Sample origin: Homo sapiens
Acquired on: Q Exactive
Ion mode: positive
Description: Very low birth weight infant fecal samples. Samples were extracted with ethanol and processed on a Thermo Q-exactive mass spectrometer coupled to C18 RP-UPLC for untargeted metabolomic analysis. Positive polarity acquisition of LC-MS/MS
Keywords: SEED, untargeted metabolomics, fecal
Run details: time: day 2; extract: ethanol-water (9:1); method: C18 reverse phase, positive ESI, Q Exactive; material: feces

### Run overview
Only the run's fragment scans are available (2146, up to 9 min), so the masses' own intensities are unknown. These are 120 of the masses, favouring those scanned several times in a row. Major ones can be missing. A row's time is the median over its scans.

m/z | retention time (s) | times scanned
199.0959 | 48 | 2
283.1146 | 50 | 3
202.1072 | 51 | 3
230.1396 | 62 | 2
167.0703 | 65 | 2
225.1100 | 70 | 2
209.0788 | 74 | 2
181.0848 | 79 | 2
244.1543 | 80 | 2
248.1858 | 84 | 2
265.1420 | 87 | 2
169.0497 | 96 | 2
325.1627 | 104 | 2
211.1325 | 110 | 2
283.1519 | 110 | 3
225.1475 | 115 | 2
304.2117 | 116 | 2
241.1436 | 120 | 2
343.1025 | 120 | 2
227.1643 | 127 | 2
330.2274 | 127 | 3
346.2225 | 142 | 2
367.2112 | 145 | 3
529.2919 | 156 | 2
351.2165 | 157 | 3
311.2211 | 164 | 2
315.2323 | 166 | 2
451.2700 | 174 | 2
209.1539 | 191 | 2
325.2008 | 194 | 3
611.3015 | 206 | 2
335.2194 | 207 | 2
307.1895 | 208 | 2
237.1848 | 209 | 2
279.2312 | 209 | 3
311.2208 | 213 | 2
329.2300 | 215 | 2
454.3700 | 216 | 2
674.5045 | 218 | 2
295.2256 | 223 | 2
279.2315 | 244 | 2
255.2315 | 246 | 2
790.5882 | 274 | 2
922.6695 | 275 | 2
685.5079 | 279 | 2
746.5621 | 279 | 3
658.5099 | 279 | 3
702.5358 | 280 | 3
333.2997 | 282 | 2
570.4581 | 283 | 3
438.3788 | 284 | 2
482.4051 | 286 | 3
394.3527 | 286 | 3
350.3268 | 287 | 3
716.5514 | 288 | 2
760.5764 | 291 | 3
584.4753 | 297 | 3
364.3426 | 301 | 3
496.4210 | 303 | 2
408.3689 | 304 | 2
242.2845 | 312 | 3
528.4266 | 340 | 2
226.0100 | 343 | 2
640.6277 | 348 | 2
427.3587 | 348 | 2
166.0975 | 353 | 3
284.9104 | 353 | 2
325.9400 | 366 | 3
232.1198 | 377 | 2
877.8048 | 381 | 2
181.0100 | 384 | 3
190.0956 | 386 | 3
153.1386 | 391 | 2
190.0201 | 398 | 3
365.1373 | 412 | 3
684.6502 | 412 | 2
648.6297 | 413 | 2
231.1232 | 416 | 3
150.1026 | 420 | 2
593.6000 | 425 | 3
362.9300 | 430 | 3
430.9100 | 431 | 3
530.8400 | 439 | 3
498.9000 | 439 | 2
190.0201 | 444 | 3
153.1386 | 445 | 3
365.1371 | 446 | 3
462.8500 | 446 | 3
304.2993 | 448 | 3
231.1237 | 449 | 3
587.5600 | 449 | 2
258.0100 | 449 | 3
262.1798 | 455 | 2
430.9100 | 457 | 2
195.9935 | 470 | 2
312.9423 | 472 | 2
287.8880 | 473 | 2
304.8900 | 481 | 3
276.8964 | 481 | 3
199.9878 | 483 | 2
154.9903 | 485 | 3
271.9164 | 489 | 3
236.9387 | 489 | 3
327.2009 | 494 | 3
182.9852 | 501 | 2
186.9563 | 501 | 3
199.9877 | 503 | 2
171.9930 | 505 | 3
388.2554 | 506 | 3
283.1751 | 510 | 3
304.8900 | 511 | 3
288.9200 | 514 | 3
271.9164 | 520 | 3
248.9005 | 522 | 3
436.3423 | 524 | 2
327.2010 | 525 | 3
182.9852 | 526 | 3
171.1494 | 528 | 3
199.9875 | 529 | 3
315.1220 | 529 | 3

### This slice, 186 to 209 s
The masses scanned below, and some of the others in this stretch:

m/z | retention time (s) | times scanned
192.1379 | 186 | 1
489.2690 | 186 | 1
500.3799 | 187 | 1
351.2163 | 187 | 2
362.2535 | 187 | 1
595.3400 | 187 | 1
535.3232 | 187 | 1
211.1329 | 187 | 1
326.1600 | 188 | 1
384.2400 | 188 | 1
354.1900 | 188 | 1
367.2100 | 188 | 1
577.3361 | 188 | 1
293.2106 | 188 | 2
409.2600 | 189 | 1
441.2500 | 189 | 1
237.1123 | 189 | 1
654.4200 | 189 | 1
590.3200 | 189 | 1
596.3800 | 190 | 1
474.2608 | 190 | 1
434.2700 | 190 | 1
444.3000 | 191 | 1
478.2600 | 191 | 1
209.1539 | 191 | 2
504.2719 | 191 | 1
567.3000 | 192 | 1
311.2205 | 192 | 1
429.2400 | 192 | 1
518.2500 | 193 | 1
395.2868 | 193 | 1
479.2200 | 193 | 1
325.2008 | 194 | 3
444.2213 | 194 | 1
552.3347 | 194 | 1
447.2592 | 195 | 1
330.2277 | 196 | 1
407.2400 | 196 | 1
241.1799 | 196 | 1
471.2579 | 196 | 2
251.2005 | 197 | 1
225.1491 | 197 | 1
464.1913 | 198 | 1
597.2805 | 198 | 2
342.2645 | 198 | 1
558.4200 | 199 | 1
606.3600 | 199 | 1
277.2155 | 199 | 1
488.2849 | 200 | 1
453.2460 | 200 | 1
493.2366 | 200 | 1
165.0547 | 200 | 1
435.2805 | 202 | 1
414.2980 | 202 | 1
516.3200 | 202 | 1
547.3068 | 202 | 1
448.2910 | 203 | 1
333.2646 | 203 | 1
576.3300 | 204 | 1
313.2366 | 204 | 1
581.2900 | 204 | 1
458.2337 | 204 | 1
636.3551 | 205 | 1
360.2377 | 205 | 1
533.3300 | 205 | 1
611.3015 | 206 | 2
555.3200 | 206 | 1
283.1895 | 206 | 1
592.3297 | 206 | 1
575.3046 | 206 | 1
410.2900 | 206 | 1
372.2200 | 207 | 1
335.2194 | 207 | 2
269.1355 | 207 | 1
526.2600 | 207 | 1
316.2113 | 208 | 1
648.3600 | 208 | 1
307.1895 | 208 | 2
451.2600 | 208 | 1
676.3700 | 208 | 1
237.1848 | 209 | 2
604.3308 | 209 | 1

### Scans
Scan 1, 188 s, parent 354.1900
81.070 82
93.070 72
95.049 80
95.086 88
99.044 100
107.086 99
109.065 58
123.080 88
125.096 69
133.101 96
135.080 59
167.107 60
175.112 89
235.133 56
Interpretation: Tentative composition C18H28NO6+. This scan alone may not settle the call.
Annotated peaks: 81.070 C6H9+; 93.070 C7H9+; 95.049 C6H7O+; 95.086 C7H11+; 99.044 C5H7O2+; 107.086 C8H11+; 109.065 C7H9O+; 123.080 C8H11O+; 125.096 C8H13O+; 133.101 C10H13+; 135.080 C9H11O+; 167.107 C10H15O2+; 175.112 C12H15O+; 235.133 C14H19O3+

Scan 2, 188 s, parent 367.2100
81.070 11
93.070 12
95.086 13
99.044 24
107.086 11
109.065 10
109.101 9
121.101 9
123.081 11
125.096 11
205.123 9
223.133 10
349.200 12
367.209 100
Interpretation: Ion C20H31O6+, likely [M+H]+ of C20H30O6; structure open. This scan alone may not settle the call.
Annotated peaks: 81.070 C6H9+; 93.070 C7H9+; 95.086 C7H11+; 99.044 C5H7O2+; 107.086 C8H11+; 109.065 C7H9O+; 109.101 C8H13+; 121.101 C9H13+; 123.081 C8H11O+; 125.096 C8H13O+; 205.123 C13H17O2+; 223.133 C13H19O3+; 349.200 C20H29O5+; 367.209 C20H31O6+ precursor

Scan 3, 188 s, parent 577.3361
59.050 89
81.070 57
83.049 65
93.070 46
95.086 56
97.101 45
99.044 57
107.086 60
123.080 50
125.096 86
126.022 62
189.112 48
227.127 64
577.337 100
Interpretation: The ion is C32H49O9+. This scan alone may not settle the call.
Annotated peaks: 59.050 C3H7O+; 81.070 C6H9+; 83.049 C5H7O+; 93.070 C7H9+; 95.086 C7H11+; 97.101 C7H13+; 99.044 C5H7O2+; 107.086 C8H11+; 123.080 C8H11O+; 125.096 C8H13O+; 189.112 C9H17O4+; 227.127 C12H19O4+; 577.337 C32H49O9+ precursor

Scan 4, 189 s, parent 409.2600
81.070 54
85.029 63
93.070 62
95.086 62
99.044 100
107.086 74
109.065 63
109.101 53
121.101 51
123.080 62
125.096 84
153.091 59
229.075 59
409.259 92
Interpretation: Tentative composition C23H37O6+. This spectrum alone may not be enough to confirm it.
Annotated peaks: 81.070 C6H9+; 85.029 C4H5O2+; 93.070 C7H9+; 95.086 C7H11+; 99.044 C5H7O2+; 107.086 C8H11+; 109.065 C7H9O+; 109.101 C8H13+; 121.101 C9H13+; 123.080 C8H11O+; 125.096 C8H13O+; 153.091 C9H13O2+; 409.259 C23H37O6+ precursor

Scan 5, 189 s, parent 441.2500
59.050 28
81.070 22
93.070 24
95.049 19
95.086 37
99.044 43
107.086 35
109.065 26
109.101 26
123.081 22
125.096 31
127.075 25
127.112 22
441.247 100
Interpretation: Tentative composition C23H37O8+. May be an in-source fragment.
Annotated peaks: 59.050 C3H7O+; 81.070 C6H9+; 93.070 C7H9+; 95.049 C6H7O+; 95.086 C7H11+; 99.044 C5H7O2+; 107.086 C8H11+; 109.065 C7H9O+; 109.101 C8H13+; 123.081 C8H11O+; 125.096 C8H13O+; 127.075 C7H11O2+; 127.112 C8H15O+; 441.247 C23H37O8+ precursor

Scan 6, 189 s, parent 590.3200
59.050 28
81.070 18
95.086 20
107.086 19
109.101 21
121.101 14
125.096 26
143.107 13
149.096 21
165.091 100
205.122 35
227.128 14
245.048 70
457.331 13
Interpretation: Small ions: 121.101 C9H13+, 109.101 C8H13+, 107.086 C8H11+, 95.086 C7H11+, 81.070 C6H9+, 59.050 C3H7O+.

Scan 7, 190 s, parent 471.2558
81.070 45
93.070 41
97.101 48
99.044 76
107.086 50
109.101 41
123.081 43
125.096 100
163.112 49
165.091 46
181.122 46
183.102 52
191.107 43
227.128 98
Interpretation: Tentative composition C24H39O9+.
Annotated peaks: 81.070 C6H9+; 93.070 C7H9+; 97.101 C7H13+; 99.044 C5H7O2+; 107.086 C8H11+; 109.101 C8H13+; 123.081 C8H11O+; 125.096 C8H13O+; 163.112 C11H15O+; 165.091 C10H13O2+; 181.122 C11H17O2+; 183.102 C10H15O3+; 191.107 C12H15O2+; 227.128 C12H19O4+

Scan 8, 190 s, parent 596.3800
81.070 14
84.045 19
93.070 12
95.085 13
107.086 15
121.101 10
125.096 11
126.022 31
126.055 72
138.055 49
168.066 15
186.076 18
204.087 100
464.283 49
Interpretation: Ion C32H54NO9+, likely [M+H]+ of C32H53NO9; structure open. Class: Steroids and steroid derivatives.
Chance of each structure for C32H53NO9 [M+H]+: 8% CC(=O)NC1C(OC2CCC3(C)C(CCC4C3CC(O)C3(C)C(C(C)CCC(=O)O)CCC43)C2)OC(CO)C(O)C1O; 6% CC(=O)NC1C(OC2CCC3(C)C(C2)CC(O)C2C3CCC3(C)C(C(C)CCC(=O)O)CCC23)OC(CO)C(O)C1O; 4% CC(=O)NC1C(OC2CC3C4CCC(C(C)CCC(=O)O)C4(C)CCC3C3(C)CCC(O)CC23)OC(CO)C(O)C1O; 4% CC(=O)NC1C(OC2CCC3(C)C(C2)C(O)CC2C4CCC(C(C)CCC(=O)O)C4(C)CCC23)OC(CO)C(O)C1O; 78% other
Annotated peaks: 81.070 C6H9+; 84.045 C4H6NO+; 93.070 C7H9+; 95.085 C7H11+; 107.086 C8H11+; 121.101 C9H13+; 125.096 C8H13O+; 126.055 C6H8NO2+; 138.055 C7H8NO2+; 168.066 C8H10NO3+; 186.076 C8H12NO4+; 204.087 C8H14NO5+; 464.283 C22H42NO9+

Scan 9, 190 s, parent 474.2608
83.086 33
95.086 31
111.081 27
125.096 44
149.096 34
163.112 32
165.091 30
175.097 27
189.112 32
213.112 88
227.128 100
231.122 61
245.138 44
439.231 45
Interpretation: Formula candidates: C23H41NO7P+, score 0.51; C25H36N3O6+, score 0.12. If right, neutral C23H40NO7P, [M+H]+. Under C23H41NO7P+: fragments: 227.128 C12H19O4+, 213.112 C11H17O4+, 189.112 C9H17O4+, 175.097 C8H15O4+, 165.091 C10H13O2+, 163.112 C11H15O+, 149.096 C10H13O+, 125.096 C8H13O+, 111.081 C7H11O+, 95.086 C7H11+, 83.086 C6H11+.

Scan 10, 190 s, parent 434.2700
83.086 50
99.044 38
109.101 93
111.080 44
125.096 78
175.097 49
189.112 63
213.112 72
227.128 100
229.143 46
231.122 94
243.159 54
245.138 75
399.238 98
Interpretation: Small ions: 109.101 C8H13+, 83.086 C6H11+.

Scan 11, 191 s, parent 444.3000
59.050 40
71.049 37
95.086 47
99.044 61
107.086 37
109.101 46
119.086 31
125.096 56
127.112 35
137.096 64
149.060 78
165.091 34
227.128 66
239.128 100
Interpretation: Small ions: 119.086 C9H11+, 109.101 C8H13+, 107.086 C8H11+, 95.086 C7H11+, 71.049 C4H7O+, 59.050 C3H7O+.

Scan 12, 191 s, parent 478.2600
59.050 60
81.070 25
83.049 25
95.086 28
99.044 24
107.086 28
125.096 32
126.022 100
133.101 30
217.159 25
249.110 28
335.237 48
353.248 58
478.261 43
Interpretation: Ion C26H40NO5S+, likely [M+H]+ of C26H39NO5S; structure open. Class: Steroids and steroid derivatives. This scan alone may not settle the call.
Chance of each structure: 13% CC(CCC(=O)NCCS(=O)(=O)O)C1CCC2C3C=CC4=CC(=O)CCC4(C)C3CCC12C as [M+H]+ (in silico); 4% CC(CCC(=O)NCCS(=O)(=O)O)C1CCC2C3C(O)CC4=CC(=O)CCC4(C)C3CCC12C as [M+H-H2O]+; 83% other
Annotated peaks: 59.050 C3H7O+; 81.070 C6H9+; 83.049 C5H7O+; 95.086 C7H11+; 99.044 C5H7O2+; 107.086 C8H11+; 125.096 C8H13O+; 126.022 C2H8NO3S+; 133.101 C10H13+; 217.159 C15H21O+; 335.237 C24H31O+; 353.248 C24H33O2+; 478.261 C26H40NO5S+ precursor

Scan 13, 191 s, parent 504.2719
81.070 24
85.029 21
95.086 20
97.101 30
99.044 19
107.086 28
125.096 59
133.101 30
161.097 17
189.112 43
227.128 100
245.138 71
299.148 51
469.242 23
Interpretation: Small ions: 133.101 C10H13+, 107.086 C8H11+, 97.101 C7H13+, 95.086 C7H11+, 85.029 C4H5O2+, 81.070 C6H9+. Formula candidates: C24H43NO8P+, score 0.34.

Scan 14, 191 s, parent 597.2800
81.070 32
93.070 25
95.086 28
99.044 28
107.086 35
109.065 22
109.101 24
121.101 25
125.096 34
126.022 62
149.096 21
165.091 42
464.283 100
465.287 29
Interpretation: Small ions: 125.096 C8H13O+, 121.101 C9H13+, 109.101 C8H13+, 107.086 C8H11+, 99.044 C5H7O2+, 95.086 C7H11+, 93.070 C7H9+, 81.070 C6H9+.

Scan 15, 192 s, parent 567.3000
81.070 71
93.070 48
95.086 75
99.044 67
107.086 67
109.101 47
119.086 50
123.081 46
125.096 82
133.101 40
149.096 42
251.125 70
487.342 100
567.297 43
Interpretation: Neutral losses: SO3 to 487.342. Small ions: 149.096 C10H13O+, 133.101 C10H13+, 119.086 C9H11+, 109.101 C8H13+, 107.086 C8H11+, 95.086 C7H11+, 93.070 C7H9+, 81.070 C6H9+. Formula candidates: C30H47O8S+, score 0.33.

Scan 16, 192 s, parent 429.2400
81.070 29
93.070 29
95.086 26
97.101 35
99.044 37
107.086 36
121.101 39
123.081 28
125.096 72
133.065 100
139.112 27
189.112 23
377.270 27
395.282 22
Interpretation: Small ions: 121.101 C9H13+, 107.086 C8H11+, 97.101 C7H13+, 95.086 C7H11+, 93.070 C7H9+, 81.070 C6H9+. Formula candidates: C22H38O6P+, score 0.38.

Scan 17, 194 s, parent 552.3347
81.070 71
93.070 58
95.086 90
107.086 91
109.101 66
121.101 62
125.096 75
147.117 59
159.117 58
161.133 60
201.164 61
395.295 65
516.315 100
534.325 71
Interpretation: The ion is C30H50NO6S+. Class: Steroids and steroid derivatives. This scan alone may not settle the call.
Annotated peaks: 81.070 C6H9+; 93.070 C7H9+; 95.086 C7H11+; 107.086 C8H11+; 109.101 C8H13+; 121.101 C9H13+; 125.096 C8H13O+; 147.117 C11H15+; 159.117 C12H15+; 161.133 C12H17+; 201.164 C15H21+; 395.295 C27H39O2+; 516.315 C30H46NO4S+; 534.325 C30H48NO5S+

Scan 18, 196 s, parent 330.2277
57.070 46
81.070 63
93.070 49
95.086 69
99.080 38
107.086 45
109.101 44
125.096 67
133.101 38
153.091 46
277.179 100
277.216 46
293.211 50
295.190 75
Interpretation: Tentative composition C17H32NO5+. This ion alone may not settle the call.
Annotated peaks: 57.070 C4H9+; 81.070 C6H9+; 93.070 C7H9+; 95.086 C7H11+; 99.080 C6H11O+; 107.086 C8H11+; 109.101 C8H13+; 125.096 C8H13O+; 133.101 C10H13+; 153.091 C9H13O2+; 277.179 C17H25O3+; 295.190 C17H27O4+

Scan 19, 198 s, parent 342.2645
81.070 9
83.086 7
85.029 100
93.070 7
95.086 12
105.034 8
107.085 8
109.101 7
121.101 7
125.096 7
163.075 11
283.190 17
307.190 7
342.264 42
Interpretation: Lipid: CAR 12:1 (C19H35NO4, [M+H]+).
Annotated peaks: 81.070 C6H9+; 83.086 C6H11+; 85.029 C4H5O2+; 93.070 C7H9+; 95.086 C7H11+; 105.034 C7H5O+; 107.085 C8H11+; 109.101 C8H13+; 121.101 C9H13+; 125.096 C8H13O+; 163.075 C10H11O2+; 283.190 C16H27O4+; 342.264 C19H36NO4+ precursor

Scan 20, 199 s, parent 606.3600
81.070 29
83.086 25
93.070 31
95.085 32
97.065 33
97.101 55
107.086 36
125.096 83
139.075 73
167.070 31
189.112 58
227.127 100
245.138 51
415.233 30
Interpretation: Small ions: 107.086 C8H11+, 97.101 C7H13+, 95.085 C7H11+, 93.070 C7H9+, 83.086 C6H11+, 81.070 C6H9+. Formula candidates: C31H53NNaO9+, score 0.11.

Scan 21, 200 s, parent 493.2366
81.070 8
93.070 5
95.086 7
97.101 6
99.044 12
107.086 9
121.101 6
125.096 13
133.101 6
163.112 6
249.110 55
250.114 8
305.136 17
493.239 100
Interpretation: Small ions: 133.101 C10H13+, 121.101 C9H13+, 107.086 C8H11+, 97.101 C7H13+, 95.086 C7H11+, 93.070 C7H9+, 81.070 C6H9+.

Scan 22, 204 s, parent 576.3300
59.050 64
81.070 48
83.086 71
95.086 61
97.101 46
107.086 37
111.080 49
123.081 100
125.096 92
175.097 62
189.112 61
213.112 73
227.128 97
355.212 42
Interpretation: Formula candidates: C28H51NO9P+, score 0.52. If right, neutral C28H50NO9P, [M+H]+. Under C28H51NO9P+: fragment formulas: 355.212 C19H31O6+, 227.128 C12H19O4+, 213.112 C11H17O4+, 189.112 C9H17O4+, 175.097 C8H15O4+, 125.096 C8H13O+, 123.081 C8H11O+, 111.080 C7H11O+, 107.086 C8H11+, 97.101 C7H13+, 95.086 C7H11+, 83.086 C6H11+, 81.070 C6H9+, 59.050 C3H7O+.

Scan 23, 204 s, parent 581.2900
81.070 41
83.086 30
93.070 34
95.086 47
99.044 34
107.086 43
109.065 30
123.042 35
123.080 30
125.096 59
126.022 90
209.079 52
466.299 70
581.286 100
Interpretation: Small ions: 109.065 C7H9O+, 107.086 C8H11+, 95.086 C7H11+, 93.070 C7H9+, 83.086 C6H11+, 81.070 C6H9+.

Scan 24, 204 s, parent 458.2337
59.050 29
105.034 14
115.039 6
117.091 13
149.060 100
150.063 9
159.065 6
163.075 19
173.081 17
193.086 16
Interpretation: Small ions: 115.039 C5H7O3+, 59.050 C3H7O+. Formula candidates: C29H32NO4+, score 0.48.

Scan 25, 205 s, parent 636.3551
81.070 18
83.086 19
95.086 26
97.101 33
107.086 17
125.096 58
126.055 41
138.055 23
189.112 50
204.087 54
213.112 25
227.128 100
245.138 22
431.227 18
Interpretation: Tentative composition C30H54NO13+. This scan alone may not settle the call.
Annotated peaks: 81.070 C6H9+; 83.086 C6H11+; 95.086 C7H11+; 97.101 C7H13+; 107.086 C8H11+; 125.096 C8H13O+; 189.112 C9H17O4+; 204.087 C8H14NO5+; 213.112 C11H17O4+; 227.128 C12H19O4+; 245.138 C12H21O5+; 431.227 C21H35O9+

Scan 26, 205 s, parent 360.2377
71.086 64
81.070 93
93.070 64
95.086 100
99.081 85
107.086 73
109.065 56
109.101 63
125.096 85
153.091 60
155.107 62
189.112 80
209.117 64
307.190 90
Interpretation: A weak lead: FA 18:3;O4, C18H30O6, [M+NH4]+.
Annotated peaks: 71.086 C5H11+; 81.070 C6H9+; 93.070 C7H9+; 95.086 C7H11+; 99.081 C6H11O+; 107.086 C8H11+; 109.065 C7H9O+; 109.101 C8H13+; 125.096 C8H13O+; 153.091 C9H13O2+; 155.107 C9H15O2+; 189.112 C9H17O4+; 307.190 C18H27O4+

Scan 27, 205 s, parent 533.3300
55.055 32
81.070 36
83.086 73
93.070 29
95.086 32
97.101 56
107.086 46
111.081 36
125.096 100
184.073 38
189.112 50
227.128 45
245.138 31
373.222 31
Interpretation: Small ions: 107.086 C8H11+, 97.101 C7H13+, 95.086 C7H11+, 93.070 C7H9+, 83.086 C6H11+, 81.070 C6H9+, 55.055 C4H7+.

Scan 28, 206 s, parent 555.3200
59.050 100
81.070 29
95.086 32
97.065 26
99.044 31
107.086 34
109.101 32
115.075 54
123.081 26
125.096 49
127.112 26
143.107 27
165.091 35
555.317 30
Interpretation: Small ions: 109.101 C8H13+, 107.086 C8H11+, 97.065 C6H9O+, 95.086 C7H11+, 81.070 C6H9+, 59.050 C3H7O+.

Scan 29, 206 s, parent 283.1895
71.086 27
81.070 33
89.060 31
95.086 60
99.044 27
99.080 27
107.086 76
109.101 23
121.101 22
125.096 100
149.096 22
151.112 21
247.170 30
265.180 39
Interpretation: The ion is C16H27O4+.
Annotated peaks: 71.086 C5H11+; 81.070 C6H9+; 95.086 C7H11+; 99.044 C5H7O2+; 99.080 C6H11O+; 107.086 C8H11+; 109.101 C8H13+; 121.101 C9H13+; 125.096 C8H13O+; 149.096 C10H13O+; 151.112 C10H15O+; 247.170 C16H23O2+; 265.180 C16H25O3+

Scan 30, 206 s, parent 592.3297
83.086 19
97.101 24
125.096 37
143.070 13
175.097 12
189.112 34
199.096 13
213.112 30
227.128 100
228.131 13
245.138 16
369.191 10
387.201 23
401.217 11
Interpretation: Tentative composition C28H50NO12+.
Annotated peaks: 83.086 C6H11+; 97.101 C7H13+; 125.096 C8H13O+; 143.070 C7H11O3+; 175.097 C8H15O4+; 189.112 C9H17O4+; 199.096 C10H15O4+; 213.112 C11H17O4+; 227.128 C12H19O4+; 245.138 C12H21O5+; 369.191 C19H29O7+; 387.201 C19H31O8+; 401.217 C20H33O8+

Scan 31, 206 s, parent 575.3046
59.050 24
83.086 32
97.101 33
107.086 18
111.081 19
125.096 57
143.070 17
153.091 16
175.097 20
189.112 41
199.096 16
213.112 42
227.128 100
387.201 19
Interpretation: Tentative composition C28H47O12+.
Annotated peaks: 59.050 C3H7O+; 83.086 C6H11+; 97.101 C7H13+; 107.086 C8H11+; 111.081 C7H11O+; 125.096 C8H13O+; 143.070 C7H11O3+; 153.091 C9H13O2+; 175.097 C8H15O4+; 189.112 C9H17O4+; 199.096 C10H15O4+; 213.112 C11H17O4+; 227.128 C12H19O4+; 387.201 C19H31O8+

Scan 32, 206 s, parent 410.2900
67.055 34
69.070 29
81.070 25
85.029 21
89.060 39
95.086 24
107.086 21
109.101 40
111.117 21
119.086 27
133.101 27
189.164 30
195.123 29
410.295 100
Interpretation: Lipid: CAR 16:3;O (C23H39NO5, [M+H]+). Only the carbons, unsaturation and extra oxygens of the chain are known.
Annotated peaks: 67.055 C5H7+; 69.070 C5H9+; 81.070 C6H9+; 85.029 C4H5O2+; 95.086 C7H11+; 107.086 C8H11+; 109.101 C8H13+; 111.117 C8H15+; 119.086 C9H11+; 133.101 C10H13+; 189.164 C14H21+; 195.123 C8H19O5+; 410.295 C23H40NO5+ precursor

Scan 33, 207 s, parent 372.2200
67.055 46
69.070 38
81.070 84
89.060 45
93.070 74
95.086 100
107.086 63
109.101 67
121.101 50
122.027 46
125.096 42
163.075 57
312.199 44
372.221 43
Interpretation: Ion C19H34NO4S+, likely [M+H]+ of C19H33NO4S; structure open.
Annotated peaks: 67.055 C5H7+; 69.070 C5H9+; 81.070 C6H9+; 93.070 C7H9+; 95.086 C7H11+; 107.086 C8H11+; 109.101 C8H13+; 121.101 C9H13+; 122.027 C3H8NO2S+; 125.096 C8H13O+; 163.075 C10H11O2+; 312.199 C17H30NO2S+; 372.221 C19H34NO4S+ precursor

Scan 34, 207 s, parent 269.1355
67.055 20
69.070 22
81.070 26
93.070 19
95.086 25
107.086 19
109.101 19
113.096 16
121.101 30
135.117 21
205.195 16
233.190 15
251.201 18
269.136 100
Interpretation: Tentative composition C12H22NaO5+. This spectrum alone may not be enough to confirm it.
Annotated peaks: 67.055 C5H7+; 69.070 C5H9+; 81.070 C6H9+; 93.070 C7H9+; 95.086 C7H11+; 107.086 C8H11+; 109.101 C8H13+; 113.096 C7H13O+; 121.101 C9H13+; 135.117 C10H15+; 269.136 C12H22NaO5+ precursor

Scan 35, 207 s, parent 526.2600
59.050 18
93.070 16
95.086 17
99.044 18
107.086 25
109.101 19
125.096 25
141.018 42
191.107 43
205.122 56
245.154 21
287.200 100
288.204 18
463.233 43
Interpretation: Small ions: 109.101 C8H13+, 107.086 C8H11+, 95.086 C7H11+, 93.070 C7H9+, 59.050 C3H7O+.

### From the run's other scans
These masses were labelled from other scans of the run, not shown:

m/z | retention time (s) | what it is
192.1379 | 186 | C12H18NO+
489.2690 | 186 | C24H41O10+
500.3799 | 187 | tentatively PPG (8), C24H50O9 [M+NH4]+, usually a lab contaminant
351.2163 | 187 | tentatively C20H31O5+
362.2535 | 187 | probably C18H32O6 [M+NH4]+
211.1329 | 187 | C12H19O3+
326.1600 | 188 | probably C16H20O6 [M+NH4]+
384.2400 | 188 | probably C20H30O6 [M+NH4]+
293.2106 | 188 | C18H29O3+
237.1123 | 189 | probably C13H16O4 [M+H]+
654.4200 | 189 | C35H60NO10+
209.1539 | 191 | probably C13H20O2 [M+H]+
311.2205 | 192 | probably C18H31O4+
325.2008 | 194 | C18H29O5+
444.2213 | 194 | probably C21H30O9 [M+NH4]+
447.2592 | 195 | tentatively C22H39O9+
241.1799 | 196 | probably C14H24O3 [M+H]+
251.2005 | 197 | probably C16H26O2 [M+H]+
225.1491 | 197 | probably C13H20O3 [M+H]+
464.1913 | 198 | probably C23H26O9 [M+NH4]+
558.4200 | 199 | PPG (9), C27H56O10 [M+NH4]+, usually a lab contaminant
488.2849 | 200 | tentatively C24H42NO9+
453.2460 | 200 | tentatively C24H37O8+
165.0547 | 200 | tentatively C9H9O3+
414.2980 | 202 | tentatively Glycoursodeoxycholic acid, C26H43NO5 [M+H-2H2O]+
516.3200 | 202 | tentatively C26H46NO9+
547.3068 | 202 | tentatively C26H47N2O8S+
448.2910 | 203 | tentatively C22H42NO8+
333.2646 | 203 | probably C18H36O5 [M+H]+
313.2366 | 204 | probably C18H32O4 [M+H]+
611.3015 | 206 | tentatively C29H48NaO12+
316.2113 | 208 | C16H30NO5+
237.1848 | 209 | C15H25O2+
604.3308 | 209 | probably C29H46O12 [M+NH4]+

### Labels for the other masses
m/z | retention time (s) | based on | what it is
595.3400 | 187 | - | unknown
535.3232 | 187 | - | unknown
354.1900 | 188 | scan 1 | tentatively C18H28NO6+
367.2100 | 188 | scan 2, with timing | probably C20H30O6 [M+H]+, though it may just be [M+Na]+ of the molecule that gives 362.2535 (C18H32O6)
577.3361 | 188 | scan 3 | probably C32H49O9+
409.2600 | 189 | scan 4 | tentatively C23H37O6+
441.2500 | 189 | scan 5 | tentatively C23H37O8+
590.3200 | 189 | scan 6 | unknown
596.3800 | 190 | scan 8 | probably C32H53NO9 [M+H]+
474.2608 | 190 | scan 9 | unknown
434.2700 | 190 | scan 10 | unknown
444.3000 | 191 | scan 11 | unknown
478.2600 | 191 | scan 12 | probably C26H39NO5S [M+H]+
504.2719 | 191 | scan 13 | unknown
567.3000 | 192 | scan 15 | unknown
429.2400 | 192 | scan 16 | unknown
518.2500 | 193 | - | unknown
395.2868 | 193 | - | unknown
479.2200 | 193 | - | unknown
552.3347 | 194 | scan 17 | probably C30H50NO6S+
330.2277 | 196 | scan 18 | tentatively C17H32NO5+
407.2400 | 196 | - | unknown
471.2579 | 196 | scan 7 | tentatively C24H39O9+
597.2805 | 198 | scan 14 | unknown
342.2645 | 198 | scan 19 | CAR 12:1, C19H35NO4 [M+H]+
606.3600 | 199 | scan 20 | unknown
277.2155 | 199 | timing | probably [M+H-2H2O]+ of the molecule that gives 313.2366 (C18H32O4)
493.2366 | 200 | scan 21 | unknown
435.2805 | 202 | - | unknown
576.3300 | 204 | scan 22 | unknown
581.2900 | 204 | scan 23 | unknown
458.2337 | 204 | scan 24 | unknown
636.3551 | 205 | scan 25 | tentatively C30H54NO13+
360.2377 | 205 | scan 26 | tentatively FA 18:3;O4, C18H30O6 [M+NH4]+
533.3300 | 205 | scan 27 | unknown
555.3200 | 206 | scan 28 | unknown
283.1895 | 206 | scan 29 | C16H27O4+
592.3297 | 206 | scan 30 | tentatively C28H50NO12+
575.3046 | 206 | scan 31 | tentatively C28H47O12+
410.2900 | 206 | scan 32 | CAR 16:3;O, C23H39NO5 [M+H]+
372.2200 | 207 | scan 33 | probably C19H33NO4S [M+H]+
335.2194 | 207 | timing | probably [M+Na]+ of the molecule that gives 313.2366 (C18H32O4)
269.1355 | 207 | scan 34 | tentatively C12H22NaO5+
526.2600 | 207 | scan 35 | unknown
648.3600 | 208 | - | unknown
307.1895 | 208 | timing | probably [M+H-2H2O]+ of the molecule that gives 360.2377 (tentatively FA 18:3;O4)
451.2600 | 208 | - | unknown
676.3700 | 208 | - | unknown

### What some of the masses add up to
- At 204 s, 3 masses probably come from one molecule, C18H32O4: 313.2366 [M+H]+, 335.2194 [M+Na]+ and 277.2155 [M+H-2H2O]+.
- At 205 s, 2 masses probably come from one molecule, tentatively FA 18:3;O4 (C18H30O6): 360.2377 [M+NH4]+ and 307.1895 [M+H-2H2O]+.